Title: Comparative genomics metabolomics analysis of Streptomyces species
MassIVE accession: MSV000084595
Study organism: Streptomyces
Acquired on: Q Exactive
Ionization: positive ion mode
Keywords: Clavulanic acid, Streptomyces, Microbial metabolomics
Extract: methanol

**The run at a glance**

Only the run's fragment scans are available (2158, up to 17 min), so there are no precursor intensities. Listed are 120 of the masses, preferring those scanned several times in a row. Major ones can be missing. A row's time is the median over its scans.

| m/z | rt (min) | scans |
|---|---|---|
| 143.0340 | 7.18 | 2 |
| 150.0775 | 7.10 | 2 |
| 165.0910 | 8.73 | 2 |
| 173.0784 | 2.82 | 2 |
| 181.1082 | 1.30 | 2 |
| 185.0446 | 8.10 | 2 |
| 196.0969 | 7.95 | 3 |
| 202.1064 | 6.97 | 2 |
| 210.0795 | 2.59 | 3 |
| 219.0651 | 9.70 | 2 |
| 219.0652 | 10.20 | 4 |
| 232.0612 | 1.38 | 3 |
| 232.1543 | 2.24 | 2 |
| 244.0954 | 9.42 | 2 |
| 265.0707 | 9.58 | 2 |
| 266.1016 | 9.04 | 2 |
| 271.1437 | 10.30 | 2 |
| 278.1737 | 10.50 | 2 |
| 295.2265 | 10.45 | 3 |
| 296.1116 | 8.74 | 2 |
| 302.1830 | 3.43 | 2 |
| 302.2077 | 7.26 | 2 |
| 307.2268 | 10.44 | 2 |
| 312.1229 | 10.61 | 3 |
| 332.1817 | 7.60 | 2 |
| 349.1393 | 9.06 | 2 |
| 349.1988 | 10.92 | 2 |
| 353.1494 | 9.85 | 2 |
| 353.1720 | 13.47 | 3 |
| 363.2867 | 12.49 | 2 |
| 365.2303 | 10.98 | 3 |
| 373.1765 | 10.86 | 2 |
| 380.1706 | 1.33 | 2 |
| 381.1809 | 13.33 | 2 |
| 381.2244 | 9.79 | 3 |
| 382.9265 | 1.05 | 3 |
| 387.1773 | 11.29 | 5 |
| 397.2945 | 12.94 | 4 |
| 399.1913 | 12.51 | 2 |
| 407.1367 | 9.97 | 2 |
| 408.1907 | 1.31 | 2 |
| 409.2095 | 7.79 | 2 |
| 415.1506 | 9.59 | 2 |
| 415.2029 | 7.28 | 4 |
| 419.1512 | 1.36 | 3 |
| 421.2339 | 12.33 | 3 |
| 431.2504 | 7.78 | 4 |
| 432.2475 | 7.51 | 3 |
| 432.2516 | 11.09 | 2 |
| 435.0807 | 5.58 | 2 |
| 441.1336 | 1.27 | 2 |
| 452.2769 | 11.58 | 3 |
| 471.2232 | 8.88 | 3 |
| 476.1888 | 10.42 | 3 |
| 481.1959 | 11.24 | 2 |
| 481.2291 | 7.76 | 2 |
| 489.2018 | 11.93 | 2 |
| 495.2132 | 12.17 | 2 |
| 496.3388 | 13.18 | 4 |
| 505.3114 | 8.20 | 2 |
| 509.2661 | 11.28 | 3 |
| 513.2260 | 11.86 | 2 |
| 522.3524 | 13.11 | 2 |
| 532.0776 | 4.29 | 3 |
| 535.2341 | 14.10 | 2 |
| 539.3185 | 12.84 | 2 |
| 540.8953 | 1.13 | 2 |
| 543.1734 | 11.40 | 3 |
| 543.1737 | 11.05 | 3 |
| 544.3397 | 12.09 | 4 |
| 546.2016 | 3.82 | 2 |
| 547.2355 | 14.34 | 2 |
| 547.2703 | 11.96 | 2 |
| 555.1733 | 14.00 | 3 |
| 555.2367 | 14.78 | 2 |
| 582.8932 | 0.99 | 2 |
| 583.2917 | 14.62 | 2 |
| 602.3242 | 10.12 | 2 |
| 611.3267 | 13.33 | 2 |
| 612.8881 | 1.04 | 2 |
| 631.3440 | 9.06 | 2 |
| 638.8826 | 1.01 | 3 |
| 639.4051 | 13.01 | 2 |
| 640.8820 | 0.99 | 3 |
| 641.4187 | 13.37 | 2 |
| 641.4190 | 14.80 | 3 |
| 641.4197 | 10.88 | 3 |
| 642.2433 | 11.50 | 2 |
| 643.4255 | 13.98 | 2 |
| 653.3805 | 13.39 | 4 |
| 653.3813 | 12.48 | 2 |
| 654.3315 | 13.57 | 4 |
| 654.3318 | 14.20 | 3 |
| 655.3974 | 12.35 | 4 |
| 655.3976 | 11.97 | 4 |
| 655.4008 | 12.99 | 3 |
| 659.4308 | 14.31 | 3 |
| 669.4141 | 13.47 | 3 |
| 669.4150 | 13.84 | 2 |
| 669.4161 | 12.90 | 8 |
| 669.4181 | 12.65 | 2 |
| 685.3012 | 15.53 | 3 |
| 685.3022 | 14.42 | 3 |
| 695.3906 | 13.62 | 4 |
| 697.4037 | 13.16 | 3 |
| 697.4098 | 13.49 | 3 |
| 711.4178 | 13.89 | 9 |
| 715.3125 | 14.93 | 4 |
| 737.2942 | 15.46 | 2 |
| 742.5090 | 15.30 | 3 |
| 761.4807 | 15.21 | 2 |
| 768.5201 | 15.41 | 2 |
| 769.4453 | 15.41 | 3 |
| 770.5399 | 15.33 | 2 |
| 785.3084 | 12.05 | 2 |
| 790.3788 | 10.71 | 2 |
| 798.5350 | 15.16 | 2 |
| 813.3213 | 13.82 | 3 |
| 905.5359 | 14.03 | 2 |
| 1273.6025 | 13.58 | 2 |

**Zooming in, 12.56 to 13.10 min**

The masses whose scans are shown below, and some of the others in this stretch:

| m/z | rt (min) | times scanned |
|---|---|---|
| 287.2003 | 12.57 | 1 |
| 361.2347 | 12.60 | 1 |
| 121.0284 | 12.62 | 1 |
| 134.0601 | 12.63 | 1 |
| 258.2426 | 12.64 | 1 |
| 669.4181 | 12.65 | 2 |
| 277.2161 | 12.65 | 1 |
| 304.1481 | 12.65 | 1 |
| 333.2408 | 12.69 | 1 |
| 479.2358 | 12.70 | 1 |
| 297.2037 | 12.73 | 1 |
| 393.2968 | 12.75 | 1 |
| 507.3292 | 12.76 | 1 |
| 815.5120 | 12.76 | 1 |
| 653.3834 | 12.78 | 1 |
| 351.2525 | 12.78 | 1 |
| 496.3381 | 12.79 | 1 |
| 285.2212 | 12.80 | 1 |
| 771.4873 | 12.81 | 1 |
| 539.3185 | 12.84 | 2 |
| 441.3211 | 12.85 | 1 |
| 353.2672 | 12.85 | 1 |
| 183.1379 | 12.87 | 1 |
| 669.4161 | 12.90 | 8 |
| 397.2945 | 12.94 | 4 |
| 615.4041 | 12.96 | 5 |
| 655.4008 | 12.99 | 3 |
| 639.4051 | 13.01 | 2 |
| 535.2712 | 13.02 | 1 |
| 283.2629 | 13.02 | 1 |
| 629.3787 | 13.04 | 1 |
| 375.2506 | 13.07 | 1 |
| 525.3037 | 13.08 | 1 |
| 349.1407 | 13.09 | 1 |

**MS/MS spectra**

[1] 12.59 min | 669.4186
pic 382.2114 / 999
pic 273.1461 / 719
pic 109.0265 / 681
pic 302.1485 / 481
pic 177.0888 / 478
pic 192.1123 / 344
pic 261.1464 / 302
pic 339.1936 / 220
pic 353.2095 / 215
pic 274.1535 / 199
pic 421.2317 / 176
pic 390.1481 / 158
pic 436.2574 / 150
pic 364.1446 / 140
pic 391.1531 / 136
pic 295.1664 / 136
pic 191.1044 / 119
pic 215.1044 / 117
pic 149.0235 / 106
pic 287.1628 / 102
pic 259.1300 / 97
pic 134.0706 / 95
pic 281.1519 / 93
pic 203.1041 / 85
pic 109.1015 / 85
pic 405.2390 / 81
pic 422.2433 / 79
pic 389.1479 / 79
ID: Fragments with one fitting formula: 109.1015 C8H13+.

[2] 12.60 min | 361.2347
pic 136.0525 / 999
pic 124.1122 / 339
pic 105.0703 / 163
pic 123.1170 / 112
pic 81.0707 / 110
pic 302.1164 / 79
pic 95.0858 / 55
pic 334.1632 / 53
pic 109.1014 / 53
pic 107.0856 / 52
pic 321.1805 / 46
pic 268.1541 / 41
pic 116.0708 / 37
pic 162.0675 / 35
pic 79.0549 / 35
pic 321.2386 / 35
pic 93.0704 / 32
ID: Tentative composition C20H34NaO4+. Another ion of the same compound would help confirm this. Estimated probability 0.86.
Annotated peaks:
  m/z 81.0707 C6H9+
  m/z 95.0858 C7H11+
  m/z 105.0703 C8H9+
  m/z 107.0856 C8H11+
  m/z 109.1014 C8H13+
  m/z 123.1170 C9H15+
  m/z 136.0525 C8H8O2+•

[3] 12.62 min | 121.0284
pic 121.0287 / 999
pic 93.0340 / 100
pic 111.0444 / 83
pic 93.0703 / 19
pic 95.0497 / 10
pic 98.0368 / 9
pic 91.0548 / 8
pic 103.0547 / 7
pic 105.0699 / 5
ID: Tentatively Salicylic acid, O=C(O)c1ccccc1O (C7H6O3, [M+H-H2O]+).

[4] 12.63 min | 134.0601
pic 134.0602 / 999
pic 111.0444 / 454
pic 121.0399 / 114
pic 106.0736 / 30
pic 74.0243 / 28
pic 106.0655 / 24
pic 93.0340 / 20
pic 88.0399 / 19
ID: Ion formula C8H8NO+; adduct and structure open.

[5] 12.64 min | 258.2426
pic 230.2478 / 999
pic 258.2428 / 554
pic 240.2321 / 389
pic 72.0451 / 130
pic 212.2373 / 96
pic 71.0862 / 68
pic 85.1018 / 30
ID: Likely formula C15H31NO2 ([M+H]+, ion C15H32NO2+). Estimated probability 0.93.
Annotated peaks:
  m/z 71.0862 C5H11+
  m/z 72.0451 C3H6NO+
  m/z 212.2373 C14H30N+ loss of CH2O2
  m/z 230.2478 C14H32NO+ loss of CO
  m/z 240.2321 C15H30NO+ loss of H2O
  m/z 258.2428 C15H32NO2+ precursor

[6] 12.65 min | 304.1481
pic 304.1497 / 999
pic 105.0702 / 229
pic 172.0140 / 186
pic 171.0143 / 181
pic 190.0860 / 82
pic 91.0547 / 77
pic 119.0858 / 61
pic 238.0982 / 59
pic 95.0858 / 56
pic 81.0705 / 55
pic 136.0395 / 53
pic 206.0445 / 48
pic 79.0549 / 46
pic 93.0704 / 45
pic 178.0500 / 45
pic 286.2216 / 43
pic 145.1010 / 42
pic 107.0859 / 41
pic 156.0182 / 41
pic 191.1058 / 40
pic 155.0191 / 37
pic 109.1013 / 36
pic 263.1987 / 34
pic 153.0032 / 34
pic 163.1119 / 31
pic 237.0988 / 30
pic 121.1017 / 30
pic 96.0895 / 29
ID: Fragments with one fitting formula: 163.1119 C11H15O+, 121.1017 C9H13+, 119.0858 C9H11+, 109.1013 C8H13+, 107.0859 C8H11+, 105.0702 C8H9+, 95.0858 C7H11+, 93.0704 C7H9+, 91.0547 C7H7+, 81.0705 C6H9+, 79.0549 C6H7+.

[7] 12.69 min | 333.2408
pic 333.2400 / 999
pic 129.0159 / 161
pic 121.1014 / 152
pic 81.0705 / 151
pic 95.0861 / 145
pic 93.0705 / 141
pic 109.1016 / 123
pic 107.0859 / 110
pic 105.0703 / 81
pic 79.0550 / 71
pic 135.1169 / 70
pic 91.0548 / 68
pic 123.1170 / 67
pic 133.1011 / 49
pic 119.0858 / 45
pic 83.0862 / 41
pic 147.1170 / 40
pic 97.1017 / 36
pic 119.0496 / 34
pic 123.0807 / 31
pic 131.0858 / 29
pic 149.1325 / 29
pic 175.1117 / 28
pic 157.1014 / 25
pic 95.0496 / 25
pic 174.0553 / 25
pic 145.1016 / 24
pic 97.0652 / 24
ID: Fragments with one fitting formula: 157.1014 C12H13+, 149.1325 C11H17+, 147.1170 C11H15+, 135.1169 C10H15+, 133.1011 C10H13+, 131.0858 C10H11+, 123.1170 C9H15+, 123.0807 C8H11O+, 121.1014 C9H13+, 119.0858 C9H11+, 109.1016 C8H13+, 107.0859 C8H11+, 105.0703 C8H9+, 97.1017 C7H13+, 97.0652 C6H9O+, 95.0861 C7H11+, 95.0496 C6H7O+, 93.0705 C7H9+, 91.0548 C7H7+, 83.0862 C6H11+, 81.0705 C6H9+.

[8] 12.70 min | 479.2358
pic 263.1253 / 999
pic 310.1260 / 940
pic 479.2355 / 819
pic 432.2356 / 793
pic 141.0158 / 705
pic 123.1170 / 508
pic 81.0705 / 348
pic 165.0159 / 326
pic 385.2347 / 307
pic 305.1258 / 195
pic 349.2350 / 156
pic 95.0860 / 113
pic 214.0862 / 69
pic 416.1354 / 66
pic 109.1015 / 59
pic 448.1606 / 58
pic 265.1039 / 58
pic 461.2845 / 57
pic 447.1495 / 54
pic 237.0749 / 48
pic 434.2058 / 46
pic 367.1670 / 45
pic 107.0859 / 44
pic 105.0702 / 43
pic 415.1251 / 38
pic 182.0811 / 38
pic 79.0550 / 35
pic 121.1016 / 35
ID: Likely formula C22H36N2O8 ([M+Na]+, ion C22H36N2NaO8+). Estimated probability 0.89.
Annotated peaks:
  m/z 81.0705 C6H9+
  m/z 95.0860 C7H11+
  m/z 105.0702 C8H9+
  m/z 107.0859 C8H11+
  m/z 109.1015 C8H13+
  m/z 123.1170 C9H15+
  m/z 141.0158 C4H6NaO4+
  m/z 165.0159 C6H6NaO4+
  m/z 214.0862 C13H12NO2+
  m/z 237.0749 C10H14NaO5+
  m/z 265.1039 C9H17N2O7+
  m/z 310.1260 C13H21NNaO6+
  m/z 385.2347 C19H33N2O6+ loss of C3H3NaO2
  m/z 479.2355 C22H36N2NaO8+ precursor

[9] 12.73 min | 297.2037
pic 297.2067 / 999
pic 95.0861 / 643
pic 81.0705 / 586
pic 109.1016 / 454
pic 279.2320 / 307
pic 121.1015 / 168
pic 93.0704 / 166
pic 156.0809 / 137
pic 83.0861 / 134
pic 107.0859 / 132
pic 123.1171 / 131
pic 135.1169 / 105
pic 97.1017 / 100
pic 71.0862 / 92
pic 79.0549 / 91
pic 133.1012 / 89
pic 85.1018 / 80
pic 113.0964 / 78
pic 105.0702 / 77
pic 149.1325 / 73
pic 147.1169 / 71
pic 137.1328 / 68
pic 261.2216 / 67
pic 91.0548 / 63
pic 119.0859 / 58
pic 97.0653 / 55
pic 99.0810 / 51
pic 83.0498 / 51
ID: Fragments with one fitting formula: 113.0964 C7H13O+, 99.0810 C6H11O+, 97.1017 C7H13+, 97.0653 C6H9O+, 95.0861 C7H11+, 93.0704 C7H9+, 91.0548 C7H7+, 85.1018 C6H13+, 83.0861 C6H11+, 83.0498 C5H7O+, 81.0705 C6H9+, 79.0549 C6H7+.

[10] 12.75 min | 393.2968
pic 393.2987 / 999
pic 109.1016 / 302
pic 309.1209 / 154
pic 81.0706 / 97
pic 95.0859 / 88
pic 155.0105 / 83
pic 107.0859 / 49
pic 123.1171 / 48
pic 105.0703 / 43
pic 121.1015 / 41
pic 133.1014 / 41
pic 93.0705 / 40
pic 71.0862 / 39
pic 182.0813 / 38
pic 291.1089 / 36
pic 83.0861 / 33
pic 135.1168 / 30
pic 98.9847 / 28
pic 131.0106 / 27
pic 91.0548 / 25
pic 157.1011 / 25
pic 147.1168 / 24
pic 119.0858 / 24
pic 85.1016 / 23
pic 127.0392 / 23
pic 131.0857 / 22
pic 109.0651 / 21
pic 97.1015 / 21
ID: Tentative composition C22H42NaO4+. Estimated probability 0.59.
Annotated peaks:
  m/z 71.0862 C5H11+
  m/z 81.0706 C6H9+
  m/z 83.0861 C6H11+
  m/z 85.1016 C6H13+
  m/z 91.0548 C7H7+
  m/z 93.0705 C7H9+
  m/z 95.0859 C7H11+
  m/z 97.1015 C7H13+
  m/z 105.0703 C8H9+
  m/z 107.0859 C8H11+
  m/z 109.0651 C7H9O+
  m/z 109.1016 C8H13+
  m/z 119.0858 C9H11+
  m/z 121.1015 C9H13+
  m/z 123.1171 C9H15+
  m/z 127.0392 C6H7O3+
  m/z 131.0857 C10H11+
  m/z 133.1014 C10H13+
  m/z 135.1168 C10H15+
  m/z 147.1168 C11H15+
  m/z 157.1011 C12H13+
  m/z 393.2987 C22H42NaO4+ precursor

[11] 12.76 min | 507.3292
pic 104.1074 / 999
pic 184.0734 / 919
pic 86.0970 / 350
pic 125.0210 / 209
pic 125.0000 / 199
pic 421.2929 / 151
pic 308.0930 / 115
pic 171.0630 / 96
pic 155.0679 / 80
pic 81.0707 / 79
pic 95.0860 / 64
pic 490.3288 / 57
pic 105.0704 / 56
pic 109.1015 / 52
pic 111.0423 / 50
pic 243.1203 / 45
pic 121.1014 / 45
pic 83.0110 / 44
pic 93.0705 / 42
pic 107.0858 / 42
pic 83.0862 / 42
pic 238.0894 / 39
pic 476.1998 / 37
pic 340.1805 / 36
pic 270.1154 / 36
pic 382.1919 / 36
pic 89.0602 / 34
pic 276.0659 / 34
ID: Fragments with one fitting formula: 109.1015 C8H13+, 105.0704 C8H9+, 104.1074 C5H14NO+, 95.0860 C7H11+, 86.0970 C5H12N+.

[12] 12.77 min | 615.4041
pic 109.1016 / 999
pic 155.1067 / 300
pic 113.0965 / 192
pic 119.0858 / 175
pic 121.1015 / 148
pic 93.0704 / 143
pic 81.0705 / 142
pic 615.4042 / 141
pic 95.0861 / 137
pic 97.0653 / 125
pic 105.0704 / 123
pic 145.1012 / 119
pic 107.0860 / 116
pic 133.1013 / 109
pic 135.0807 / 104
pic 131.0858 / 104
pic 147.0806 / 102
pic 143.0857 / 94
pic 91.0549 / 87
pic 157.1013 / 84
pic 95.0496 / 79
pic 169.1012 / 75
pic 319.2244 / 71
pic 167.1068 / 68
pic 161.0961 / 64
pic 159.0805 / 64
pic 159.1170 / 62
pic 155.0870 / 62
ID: Likely formula C40H54O5 ([M+H]+, ion C40H55O5+). Estimated probability 0.80. Class: Prenol lipids.
Annotated peaks:
  m/z 81.0705 C6H9+
  m/z 91.0549 C7H7+
  m/z 93.0704 C7H9+
  m/z 95.0496 C6H7O+
  m/z 95.0861 C7H11+
  m/z 97.0653 C6H9O+
  m/z 105.0704 C8H9+
  m/z 107.0860 C8H11+
  m/z 109.1016 C8H13+
  m/z 113.0965 C7H13O+
  m/z 119.0858 C9H11+
  m/z 121.1015 C9H13+
  m/z 131.0858 C10H11+
  m/z 133.1013 C10H13+
  m/z 135.0807 C9H11O+
  m/z 143.0857 C11H11+
  m/z 145.1012 C11H13+
  m/z 147.0806 C10H11O+
  m/z 155.1067 C9H15O2+
  m/z 157.1013 C12H13+
  m/z 159.0805 C11H11O+
  m/z 159.1170 C12H15+
  m/z 161.0961 C11H13O+
  m/z 167.1068 C10H15O2+
  m/z 169.1012 C13H13+
  m/z 615.4042 C40H55O5+ precursor

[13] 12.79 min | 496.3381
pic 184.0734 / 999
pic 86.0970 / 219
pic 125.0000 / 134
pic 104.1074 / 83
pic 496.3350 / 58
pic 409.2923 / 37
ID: LPC 16:0, C24H50NO7P, [M+H]+; lysophosphatidylcholine by its class-specific fragments.
Annotated peaks:
  m/z 86.0970 C5H12N+
  m/z 104.1074 C5H14NO+
  m/z 125.0000 C2H6O4P+
  m/z 184.0734 C5H15NO4P+

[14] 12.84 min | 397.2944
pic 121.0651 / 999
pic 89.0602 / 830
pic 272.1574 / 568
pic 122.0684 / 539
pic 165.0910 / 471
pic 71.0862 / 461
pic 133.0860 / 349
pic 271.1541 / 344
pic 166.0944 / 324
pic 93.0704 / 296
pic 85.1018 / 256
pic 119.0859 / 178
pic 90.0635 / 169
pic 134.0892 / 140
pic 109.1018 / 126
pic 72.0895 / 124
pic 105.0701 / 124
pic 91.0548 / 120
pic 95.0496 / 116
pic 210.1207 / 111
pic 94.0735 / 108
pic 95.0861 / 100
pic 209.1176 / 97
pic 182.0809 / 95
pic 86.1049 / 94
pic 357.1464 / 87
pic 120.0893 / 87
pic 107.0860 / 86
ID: Tentatively nonoxynol 4, CCCCCCCCCc1ccc(OCCOCCOCCOCCO)cc1 or a related isomer (C23H40O5, [M+H]+). Estimated probability 0.50.
Annotated peaks:
  m/z 71.0862 C5H11+
  m/z 85.1018 C6H13+
  m/z 91.0548 C7H7+
  m/z 93.0704 C7H9+
  m/z 95.0496 C6H7O+
  m/z 95.0861 C7H11+
  m/z 105.0701 C8H9+
  m/z 107.0860 C8H11+
  m/z 109.1018 C8H13+
  m/z 119.0859 C9H11+
  m/z 121.0651 C8H9O+
  m/z 165.0910 C10H13O2+
  m/z 209.1176 C12H17O3+
  m/z 271.1541 C14H23O5+
Chance of each structure for C23H40O5 [M+H]+:
  nonoxynol 4, CCCCCCCCCc1ccc(OCCOCCOCCOCCO)cc1: 0.28
  CCCCCCC(C)(C)c1ccc(OCCOCCOCCOCCO)cc1: 0.09
  other: 0.63

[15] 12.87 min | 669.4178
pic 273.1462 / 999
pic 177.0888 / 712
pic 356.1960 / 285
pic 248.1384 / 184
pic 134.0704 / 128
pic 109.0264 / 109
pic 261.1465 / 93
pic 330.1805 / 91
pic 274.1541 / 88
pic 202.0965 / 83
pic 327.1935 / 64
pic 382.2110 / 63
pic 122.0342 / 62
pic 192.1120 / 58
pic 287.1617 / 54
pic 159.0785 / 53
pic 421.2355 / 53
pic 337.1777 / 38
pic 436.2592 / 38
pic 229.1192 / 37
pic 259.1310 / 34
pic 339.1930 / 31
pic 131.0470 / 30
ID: Not annotated.

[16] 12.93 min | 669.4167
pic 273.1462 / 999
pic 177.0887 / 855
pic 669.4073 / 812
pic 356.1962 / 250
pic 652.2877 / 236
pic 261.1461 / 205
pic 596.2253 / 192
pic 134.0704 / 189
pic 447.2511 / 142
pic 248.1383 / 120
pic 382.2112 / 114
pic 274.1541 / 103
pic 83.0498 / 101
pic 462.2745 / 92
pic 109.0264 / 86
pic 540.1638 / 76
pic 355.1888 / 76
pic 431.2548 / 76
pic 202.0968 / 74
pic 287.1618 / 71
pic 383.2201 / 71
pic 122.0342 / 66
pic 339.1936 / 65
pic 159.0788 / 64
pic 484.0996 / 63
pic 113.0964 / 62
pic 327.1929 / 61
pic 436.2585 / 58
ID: Fragments with one fitting formula: 113.0964 C7H13O+, 83.0498 C5H7O+.

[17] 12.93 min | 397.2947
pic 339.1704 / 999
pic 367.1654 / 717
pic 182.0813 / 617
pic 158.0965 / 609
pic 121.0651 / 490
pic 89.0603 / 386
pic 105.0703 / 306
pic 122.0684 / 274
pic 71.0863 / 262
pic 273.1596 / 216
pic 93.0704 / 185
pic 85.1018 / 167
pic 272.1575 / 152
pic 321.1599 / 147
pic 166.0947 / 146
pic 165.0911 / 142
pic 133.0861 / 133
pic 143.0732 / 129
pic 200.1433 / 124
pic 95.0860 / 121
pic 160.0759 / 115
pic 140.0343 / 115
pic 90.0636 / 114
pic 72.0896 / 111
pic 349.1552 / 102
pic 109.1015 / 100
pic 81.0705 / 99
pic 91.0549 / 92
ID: Tentative composition C23H41O5+. This scan alone may not settle the call. Some main peaks are unassigned, so the spectrum may be mixed.

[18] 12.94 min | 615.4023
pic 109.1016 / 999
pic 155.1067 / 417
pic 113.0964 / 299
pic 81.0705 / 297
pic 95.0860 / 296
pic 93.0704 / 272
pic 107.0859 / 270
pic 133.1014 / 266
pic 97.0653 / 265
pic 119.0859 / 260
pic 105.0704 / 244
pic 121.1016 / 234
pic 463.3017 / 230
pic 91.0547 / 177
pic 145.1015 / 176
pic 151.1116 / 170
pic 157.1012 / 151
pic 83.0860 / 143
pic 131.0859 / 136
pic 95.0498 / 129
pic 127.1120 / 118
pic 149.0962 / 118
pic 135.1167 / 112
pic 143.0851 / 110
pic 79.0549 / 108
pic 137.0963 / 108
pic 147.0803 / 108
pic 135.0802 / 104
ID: Likely formula C40H54O5 ([M+H]+, ion C40H55O5+). Estimated probability 0.80. Class: Prenol lipids.
Annotated peaks:
  m/z 79.0549 C6H7+
  m/z 81.0705 C6H9+
  m/z 83.0860 C6H11+
  m/z 91.0547 C7H7+
  m/z 93.0704 C7H9+
  m/z 95.0498 C6H7O+
  m/z 95.0860 C7H11+
  m/z 97.0653 C6H9O+
  m/z 105.0704 C8H9+
  m/z 107.0859 C8H11+
  m/z 109.1016 C8H13+
  m/z 113.0964 C7H13O+
  m/z 119.0859 C9H11+
  m/z 121.1016 C9H13+
  m/z 127.1120 C8H15O+
  m/z 131.0859 C10H11+
  m/z 133.1014 C10H13+
  m/z 135.0802 C9H11O+
  m/z 135.1167 C10H15+
  m/z 137.0963 C9H13O+
  m/z 143.0851 C11H11+
  m/z 145.1015 C11H13+
  m/z 147.0803 C10H11O+
  m/z 149.0962 C10H13O+
  m/z 151.1116 C10H15O+
  m/z 155.1067 C9H15O2+
  m/z 157.1012 C12H13+

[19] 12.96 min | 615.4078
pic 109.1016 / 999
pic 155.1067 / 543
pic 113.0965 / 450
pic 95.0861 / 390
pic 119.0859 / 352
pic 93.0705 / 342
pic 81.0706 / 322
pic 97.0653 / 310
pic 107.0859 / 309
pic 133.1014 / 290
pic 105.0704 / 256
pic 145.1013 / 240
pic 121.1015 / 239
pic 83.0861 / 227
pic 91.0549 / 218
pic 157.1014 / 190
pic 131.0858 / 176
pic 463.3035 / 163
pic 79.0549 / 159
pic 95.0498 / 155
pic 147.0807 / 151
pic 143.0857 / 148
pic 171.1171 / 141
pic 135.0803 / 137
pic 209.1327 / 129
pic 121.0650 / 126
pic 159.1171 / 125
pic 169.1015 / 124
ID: Formula candidates: C31H60NaO10+ 0.13; C37H59O5S+ 0.11. Fragments with one fitting formula: 171.1171 C13H15+, 169.1015 C13H13+, 159.1171 C12H15+, 157.1014 C12H13+, 155.1067 C9H15O2+, 145.1013 C11H13+, 143.0857 C11H11+, 133.1014 C10H13+, 131.0858 C10H11+, 121.1015 C9H13+, 121.0650 C8H9O+, 119.0859 C9H11+, 113.0965 C7H13O+, 109.1016 C8H13+, 107.0859 C8H11+, 105.0704 C8H9+, 97.0653 C6H9O+, 95.0861 C7H11+, 95.0498 C6H7O+, 93.0705 C7H9+, 91.0549 C7H7+, 83.0861 C6H11+, 81.0706 C6H9+, 79.0549 C6H7+.

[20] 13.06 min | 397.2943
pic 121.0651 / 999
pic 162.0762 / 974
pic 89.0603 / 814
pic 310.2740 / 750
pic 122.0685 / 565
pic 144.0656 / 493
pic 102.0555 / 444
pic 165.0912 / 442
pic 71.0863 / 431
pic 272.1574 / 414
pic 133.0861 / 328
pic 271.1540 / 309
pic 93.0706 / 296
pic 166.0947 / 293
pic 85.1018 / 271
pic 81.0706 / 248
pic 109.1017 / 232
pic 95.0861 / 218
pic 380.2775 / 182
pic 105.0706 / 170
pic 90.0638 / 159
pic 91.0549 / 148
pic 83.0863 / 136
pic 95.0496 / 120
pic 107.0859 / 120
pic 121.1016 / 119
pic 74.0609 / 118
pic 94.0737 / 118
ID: Likely formula C23H40O5 ([M+H]+, ion C23H41O5+). Estimated probability 0.89.
Annotated peaks:
  m/z 71.0863 C5H11+
  m/z 81.0706 C6H9+
  m/z 83.0863 C6H11+
  m/z 85.1018 C6H13+
  m/z 91.0549 C7H7+
  m/z 93.0706 C7H9+
  m/z 95.0496 C6H7O+
  m/z 95.0861 C7H11+
  m/z 105.0706 C8H9+
  m/z 107.0859 C8H11+
  m/z 109.1017 C8H13+
  m/z 121.0651 C8H9O+
  m/z 121.1016 C9H13+
  m/z 165.0912 C10H13O2+
  m/z 271.1540 C14H23O5+
Chance of each structure for C23H40O5 [M+H]+:
  nonoxynol 4, CCCCCCCCCc1ccc(OCCOCCOCCOCCO)cc1: 0.28
  CCCCCCC(C)(C)c1ccc(OCCOCCOCCOCCO)cc1: 0.09
  other: 0.63

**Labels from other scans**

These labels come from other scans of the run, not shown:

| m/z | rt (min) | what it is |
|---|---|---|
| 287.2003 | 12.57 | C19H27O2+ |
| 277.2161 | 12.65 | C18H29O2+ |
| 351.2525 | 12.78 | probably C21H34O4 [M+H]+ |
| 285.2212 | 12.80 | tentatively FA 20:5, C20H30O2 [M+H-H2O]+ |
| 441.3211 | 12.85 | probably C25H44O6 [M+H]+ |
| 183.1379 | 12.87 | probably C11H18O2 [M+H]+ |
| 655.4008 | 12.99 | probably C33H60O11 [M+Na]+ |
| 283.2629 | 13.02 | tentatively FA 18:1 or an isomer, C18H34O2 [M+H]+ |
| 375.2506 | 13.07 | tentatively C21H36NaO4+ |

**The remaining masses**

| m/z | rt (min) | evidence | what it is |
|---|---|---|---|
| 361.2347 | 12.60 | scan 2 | tentatively C20H34NaO4+ |
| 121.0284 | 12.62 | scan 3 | tentatively Salicylic acid, C7H6O3 [M+H-H2O]+ |
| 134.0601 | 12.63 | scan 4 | probably C8H8NO+ |
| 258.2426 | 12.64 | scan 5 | probably C15H31NO2 [M+H]+ |
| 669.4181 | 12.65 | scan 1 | not assigned |
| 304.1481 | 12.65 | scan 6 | not assigned |
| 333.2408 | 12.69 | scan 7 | not assigned |
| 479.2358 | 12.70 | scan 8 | probably C22H36N2O8 [M+Na]+ |
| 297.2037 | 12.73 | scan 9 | not assigned |
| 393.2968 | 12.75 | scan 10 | tentatively C22H42NaO4+ |
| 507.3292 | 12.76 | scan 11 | not assigned |
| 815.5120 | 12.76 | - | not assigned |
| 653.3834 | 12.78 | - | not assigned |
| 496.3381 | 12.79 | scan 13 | LPC 16:0, C24H50NO7P [M+H]+ |
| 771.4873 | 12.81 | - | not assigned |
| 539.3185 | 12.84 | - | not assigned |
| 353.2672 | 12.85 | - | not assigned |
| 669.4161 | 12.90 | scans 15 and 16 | not assigned |
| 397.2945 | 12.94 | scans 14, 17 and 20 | tentatively nonoxynol 4 or an isomer, C23H40O5 [M+H]+, usually a lab contaminant |
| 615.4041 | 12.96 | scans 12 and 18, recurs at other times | probably C40H54O5 [M+H]+ (perhaps background, or a peak's tail) |
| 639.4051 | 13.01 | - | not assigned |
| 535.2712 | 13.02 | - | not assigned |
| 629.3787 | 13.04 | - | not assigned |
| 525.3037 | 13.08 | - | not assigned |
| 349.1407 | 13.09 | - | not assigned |